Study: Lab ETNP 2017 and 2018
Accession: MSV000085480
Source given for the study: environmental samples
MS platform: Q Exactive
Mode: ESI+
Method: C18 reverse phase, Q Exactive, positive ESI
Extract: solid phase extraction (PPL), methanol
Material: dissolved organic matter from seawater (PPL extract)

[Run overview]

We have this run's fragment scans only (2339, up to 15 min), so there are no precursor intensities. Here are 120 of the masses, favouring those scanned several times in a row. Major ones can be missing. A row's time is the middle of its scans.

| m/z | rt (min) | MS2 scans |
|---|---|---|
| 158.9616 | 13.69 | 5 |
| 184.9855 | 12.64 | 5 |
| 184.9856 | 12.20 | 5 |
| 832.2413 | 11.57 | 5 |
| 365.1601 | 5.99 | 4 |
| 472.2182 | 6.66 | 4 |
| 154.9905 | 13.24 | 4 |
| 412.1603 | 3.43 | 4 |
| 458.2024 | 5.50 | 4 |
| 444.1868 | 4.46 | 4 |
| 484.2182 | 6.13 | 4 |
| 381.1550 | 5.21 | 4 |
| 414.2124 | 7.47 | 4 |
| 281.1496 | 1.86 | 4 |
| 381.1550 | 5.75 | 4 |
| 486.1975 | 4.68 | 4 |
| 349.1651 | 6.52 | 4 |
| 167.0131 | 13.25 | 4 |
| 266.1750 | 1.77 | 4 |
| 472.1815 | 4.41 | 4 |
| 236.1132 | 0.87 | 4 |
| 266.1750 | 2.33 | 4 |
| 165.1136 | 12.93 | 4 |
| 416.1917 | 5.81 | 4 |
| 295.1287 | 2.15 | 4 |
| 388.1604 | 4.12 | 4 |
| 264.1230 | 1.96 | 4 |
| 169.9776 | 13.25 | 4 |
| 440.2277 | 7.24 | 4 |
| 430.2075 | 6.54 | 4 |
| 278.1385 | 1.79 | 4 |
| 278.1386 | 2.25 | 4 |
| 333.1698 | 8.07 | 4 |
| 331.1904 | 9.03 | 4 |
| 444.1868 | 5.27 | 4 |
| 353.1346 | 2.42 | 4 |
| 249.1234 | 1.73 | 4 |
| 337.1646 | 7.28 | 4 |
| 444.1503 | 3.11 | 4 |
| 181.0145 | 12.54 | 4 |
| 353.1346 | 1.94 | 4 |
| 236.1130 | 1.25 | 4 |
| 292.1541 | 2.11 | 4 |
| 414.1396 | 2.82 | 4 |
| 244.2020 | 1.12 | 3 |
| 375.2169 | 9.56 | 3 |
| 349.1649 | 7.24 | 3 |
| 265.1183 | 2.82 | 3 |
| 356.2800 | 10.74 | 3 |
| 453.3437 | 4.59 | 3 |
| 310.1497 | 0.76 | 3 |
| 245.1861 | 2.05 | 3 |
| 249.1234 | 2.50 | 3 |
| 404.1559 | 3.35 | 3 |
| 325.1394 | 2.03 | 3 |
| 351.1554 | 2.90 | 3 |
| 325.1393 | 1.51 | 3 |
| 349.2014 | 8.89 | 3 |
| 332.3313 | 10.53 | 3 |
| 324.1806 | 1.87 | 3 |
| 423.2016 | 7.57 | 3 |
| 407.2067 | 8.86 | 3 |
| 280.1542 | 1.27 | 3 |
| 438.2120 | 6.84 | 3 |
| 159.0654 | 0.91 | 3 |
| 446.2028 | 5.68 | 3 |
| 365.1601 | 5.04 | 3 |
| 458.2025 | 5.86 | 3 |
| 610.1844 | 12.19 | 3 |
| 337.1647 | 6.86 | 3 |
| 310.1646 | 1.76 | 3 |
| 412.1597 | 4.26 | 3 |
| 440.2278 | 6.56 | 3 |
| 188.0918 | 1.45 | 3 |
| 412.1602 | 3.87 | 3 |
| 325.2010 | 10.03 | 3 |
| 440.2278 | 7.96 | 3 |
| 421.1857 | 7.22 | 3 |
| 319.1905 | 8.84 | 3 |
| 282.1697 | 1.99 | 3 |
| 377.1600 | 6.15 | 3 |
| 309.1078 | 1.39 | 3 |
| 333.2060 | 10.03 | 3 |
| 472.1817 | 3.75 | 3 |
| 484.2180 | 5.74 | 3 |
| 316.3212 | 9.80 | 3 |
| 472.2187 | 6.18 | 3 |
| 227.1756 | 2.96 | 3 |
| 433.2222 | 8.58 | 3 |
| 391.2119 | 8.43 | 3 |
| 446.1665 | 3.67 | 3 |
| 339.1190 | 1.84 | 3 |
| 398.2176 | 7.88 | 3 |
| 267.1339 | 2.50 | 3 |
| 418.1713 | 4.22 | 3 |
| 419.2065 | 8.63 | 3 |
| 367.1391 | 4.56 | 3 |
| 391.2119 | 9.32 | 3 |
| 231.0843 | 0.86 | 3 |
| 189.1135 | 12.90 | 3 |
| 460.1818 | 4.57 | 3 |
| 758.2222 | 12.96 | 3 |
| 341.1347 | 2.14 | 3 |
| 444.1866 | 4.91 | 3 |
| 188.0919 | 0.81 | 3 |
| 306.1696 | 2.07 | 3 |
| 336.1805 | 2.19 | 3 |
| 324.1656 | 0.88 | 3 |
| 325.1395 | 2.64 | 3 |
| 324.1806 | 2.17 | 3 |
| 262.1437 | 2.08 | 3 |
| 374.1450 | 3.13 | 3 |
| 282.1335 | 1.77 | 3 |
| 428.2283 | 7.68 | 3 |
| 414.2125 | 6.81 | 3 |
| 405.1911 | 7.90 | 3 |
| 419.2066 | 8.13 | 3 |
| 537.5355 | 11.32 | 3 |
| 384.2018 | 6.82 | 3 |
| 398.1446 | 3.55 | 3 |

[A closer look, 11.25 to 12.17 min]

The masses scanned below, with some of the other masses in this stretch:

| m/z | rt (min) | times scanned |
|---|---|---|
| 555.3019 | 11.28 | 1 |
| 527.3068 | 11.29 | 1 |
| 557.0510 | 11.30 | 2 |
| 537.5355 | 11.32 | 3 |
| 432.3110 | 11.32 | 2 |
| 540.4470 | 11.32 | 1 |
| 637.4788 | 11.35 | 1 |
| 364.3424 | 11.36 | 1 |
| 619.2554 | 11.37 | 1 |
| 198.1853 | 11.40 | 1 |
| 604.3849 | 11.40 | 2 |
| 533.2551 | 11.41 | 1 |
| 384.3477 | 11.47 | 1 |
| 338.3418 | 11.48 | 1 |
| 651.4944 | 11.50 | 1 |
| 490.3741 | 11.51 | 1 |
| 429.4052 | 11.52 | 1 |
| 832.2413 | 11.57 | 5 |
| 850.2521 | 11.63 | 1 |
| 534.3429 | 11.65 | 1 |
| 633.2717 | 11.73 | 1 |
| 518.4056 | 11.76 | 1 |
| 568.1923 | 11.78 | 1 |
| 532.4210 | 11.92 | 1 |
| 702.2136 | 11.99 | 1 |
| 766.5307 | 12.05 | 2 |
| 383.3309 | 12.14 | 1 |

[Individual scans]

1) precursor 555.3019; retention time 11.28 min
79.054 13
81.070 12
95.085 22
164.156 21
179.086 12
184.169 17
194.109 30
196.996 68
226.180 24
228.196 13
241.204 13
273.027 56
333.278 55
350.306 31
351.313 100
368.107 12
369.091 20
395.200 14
Low-mass fragments fit 95.085 C7H11+, 81.070 C6H9+, 79.054 C6H7+.

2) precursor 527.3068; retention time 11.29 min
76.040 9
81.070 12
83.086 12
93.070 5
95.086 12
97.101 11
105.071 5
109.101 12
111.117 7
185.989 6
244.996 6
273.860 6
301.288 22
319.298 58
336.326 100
Low-mass fragments fit 111.117 C8H15+, 109.101 C8H13+, 105.071 C8H9+, 97.101 C7H13+, 95.086 C7H11+, 93.070 C7H9+, 83.086 C6H11+, 81.070 C6H9+, 76.040 C2H6NO2+.

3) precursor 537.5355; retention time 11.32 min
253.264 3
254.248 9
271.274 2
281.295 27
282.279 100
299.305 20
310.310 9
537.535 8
[M+H]+ of C34H68N2O2; a weak lead is N-[2-(hexadecanoylamino)ethyl]hexadecanamide, CCCCCCCCCCCCCCCC(=O)NCCNC(=O)CCCCCCCCCCCCCCC or something close to it. (p = 0.57).
Assigned peaks:
- 254.248 C16H32NO+
- 281.295 C18H37N2+
- 282.279 C18H36NO+
- 299.305 C18H39N2O+
- 310.310 C20H40NO+
- 537.535 precursor

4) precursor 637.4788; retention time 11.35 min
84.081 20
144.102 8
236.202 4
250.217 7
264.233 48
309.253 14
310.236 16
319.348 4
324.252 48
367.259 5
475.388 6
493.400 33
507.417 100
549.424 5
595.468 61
Precursor loses C2H2O to 595.468. Tentative formulas, best first: C36H65N2O7+ 0.62. Under C36H65N2O7+: fragments: 595.468 C34H63N2O6+, 549.424 C32H57N2O5+, 507.417 C30H55N2O4+, 493.400 C29H53N2O4+, 475.388 C29H51N2O3+, 367.259 C20H35N2O4+, 324.252 C19H34NO3+, 309.253 C18H33N2O2+, 264.233 C17H30NO+, 250.217 C16H28NO+, 144.102 C7H14NO2+, 84.081 C5H10N+.

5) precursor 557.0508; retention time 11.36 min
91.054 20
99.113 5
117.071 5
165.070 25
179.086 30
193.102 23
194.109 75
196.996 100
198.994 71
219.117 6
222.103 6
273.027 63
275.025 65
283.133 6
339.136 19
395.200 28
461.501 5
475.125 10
Low-mass fragments fit 117.071 C9H9+, 91.054 C7H7+. Commonly read as 91.054 (benzyl or tropylium), though other structures fit.

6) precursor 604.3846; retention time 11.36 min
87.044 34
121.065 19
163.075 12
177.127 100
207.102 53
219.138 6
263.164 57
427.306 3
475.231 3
[M+NH4]+ of C34H50O8, probably Cc1cc(CCC(=O)OCCOCCOCCOC(=O)CCc2cc(C)c(O)c(C(C)(C)C)c2)cc(C(C)(C)C)c1O. (p = 0.85). Class: Benzene and substituted derivatives.
Assigned peaks:
- 87.044 C4H7O2+
- 121.065 C8H9O+
- 163.075 C10H11O2+
- 177.127 C12H17O+
- 207.102 C12H15O3+
- 219.138 C14H19O2+
- 263.164 C16H23O3+
Ranked candidates for C34H50O8 [M+NH4]+:
- Cc1cc(CCC(=O)OCCOCCOCCOC(=O)CCc2cc(C)c(O)c(C(C)(C)C)c2)cc(C(C)(C)C)c1O (0.85)
- not listed (0.15)

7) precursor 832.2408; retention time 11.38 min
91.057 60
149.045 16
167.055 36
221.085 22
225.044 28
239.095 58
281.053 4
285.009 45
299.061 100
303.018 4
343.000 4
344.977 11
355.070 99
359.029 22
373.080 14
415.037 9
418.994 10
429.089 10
Reads as siloxane background ion. (p = 0.95)

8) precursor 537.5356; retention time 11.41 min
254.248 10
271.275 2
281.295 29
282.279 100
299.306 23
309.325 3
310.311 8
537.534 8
[M+H]+ of C34H68N2O2; a weak lead is N-[2-(hexadecanoylamino)ethyl]hexadecanamide, CCCCCCCCCCCCCCCC(=O)NCCNC(=O)CCCCCCCCCCCCCCC or something close to it. (p = 0.57). Class: Fatty Acyls.
Assigned peaks:
- 254.248 C16H32NO+
- 281.295 C18H37N2+
- 282.279 C18H36NO+
- 299.306 C18H39N2O+
- 310.311 C20H40NO+
- 537.534 precursor

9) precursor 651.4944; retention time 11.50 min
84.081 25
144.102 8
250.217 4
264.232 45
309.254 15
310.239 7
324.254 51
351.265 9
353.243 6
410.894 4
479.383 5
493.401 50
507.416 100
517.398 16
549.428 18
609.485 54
Precursor loses C2H2O to 609.485. Tentative formulas, best first: C37H67N2O7+ 0.58. Under C37H67N2O7+: assigned product ions: 609.485 C35H65N2O6+, 549.428 C32H57N2O5+, 517.398 C31H53N2O4+, 507.416 C30H55N2O4+, 493.401 C29H53N2O4+, 479.383 C28H51N2O4+, 353.243 C19H33N2O4+, 351.265 C20H35N2O3+, 324.254 C19H34NO3+, 310.239 C18H32NO3+, 309.254 C18H33N2O2+, 264.232 C17H30NO+, 250.217 C16H28NO+, 144.102 C7H14NO2+, 84.081 C5H10N+.

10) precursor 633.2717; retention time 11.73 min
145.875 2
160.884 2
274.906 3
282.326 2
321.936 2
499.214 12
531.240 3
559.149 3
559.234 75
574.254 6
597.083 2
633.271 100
Tentative formulas, best first: C36H41O10+ 0.18.

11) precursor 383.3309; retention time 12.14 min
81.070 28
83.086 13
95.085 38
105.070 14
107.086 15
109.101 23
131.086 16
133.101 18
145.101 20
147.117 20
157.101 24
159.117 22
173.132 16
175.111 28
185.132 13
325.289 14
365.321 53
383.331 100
The ion is C27H43O+. (p = 1.00).
Assigned peaks:
- 81.070 C6H9+
- 83.086 C6H11+
- 95.085 C7H11+
- 105.070 C8H9+
- 107.086 C8H11+
- 109.101 C8H13+
- 131.086 C10H11+
- 133.101 C10H13+
- 145.101 C11H13+
- 147.117 C11H15+
- 157.101 C12H13+
- 159.117 C12H15+
- 173.132 C13H17+
- 175.111 C12H15O+
- 185.132 C14H17+
- 325.289 C24H37+
- 365.321 C27H41+
- 383.331 precursor

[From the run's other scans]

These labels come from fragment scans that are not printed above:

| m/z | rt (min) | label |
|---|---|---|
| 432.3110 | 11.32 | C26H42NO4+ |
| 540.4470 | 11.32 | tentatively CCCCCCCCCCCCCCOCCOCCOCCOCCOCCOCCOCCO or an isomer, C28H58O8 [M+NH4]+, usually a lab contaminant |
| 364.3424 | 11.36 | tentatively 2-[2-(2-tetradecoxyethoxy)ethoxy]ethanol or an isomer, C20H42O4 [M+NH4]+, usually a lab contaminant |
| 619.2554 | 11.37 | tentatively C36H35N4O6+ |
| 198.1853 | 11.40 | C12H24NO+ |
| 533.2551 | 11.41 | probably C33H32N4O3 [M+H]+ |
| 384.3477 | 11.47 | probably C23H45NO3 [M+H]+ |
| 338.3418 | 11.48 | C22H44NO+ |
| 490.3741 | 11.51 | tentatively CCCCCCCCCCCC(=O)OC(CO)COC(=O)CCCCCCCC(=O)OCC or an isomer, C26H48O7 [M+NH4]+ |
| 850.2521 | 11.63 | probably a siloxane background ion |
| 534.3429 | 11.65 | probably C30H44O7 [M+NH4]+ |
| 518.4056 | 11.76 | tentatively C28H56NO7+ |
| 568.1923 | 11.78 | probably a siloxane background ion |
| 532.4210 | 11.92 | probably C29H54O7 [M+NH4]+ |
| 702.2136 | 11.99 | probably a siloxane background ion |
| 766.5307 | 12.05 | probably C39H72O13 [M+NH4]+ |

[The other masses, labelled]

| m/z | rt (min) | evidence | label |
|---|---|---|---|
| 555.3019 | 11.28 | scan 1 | unknown |
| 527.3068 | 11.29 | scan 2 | unknown |
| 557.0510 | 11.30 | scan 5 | unknown |
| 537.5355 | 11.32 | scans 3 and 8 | tentatively N-[2-(hexadecanoylamino)ethyl]hexadecanamide or an isomer, C34H68N2O2 [M+H]+, usually a lab contaminant |
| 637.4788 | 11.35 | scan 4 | unknown |
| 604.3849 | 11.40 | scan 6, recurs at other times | likely Cc1cc(CCC(=O)OCCOCCOCCOC(=O)CCc2cc(C)c(O)c(C(C)(C)C)c2)cc(C(C)(C)C)c1O, C34H50O8 [M+NH4]+, usually a lab contaminant (perhaps background, or a peak's tail) |
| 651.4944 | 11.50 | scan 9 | unknown |
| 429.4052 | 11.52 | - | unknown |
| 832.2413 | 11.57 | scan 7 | probably a siloxane background ion |
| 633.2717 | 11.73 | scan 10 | unknown |
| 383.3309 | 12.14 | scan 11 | C27H43O+ |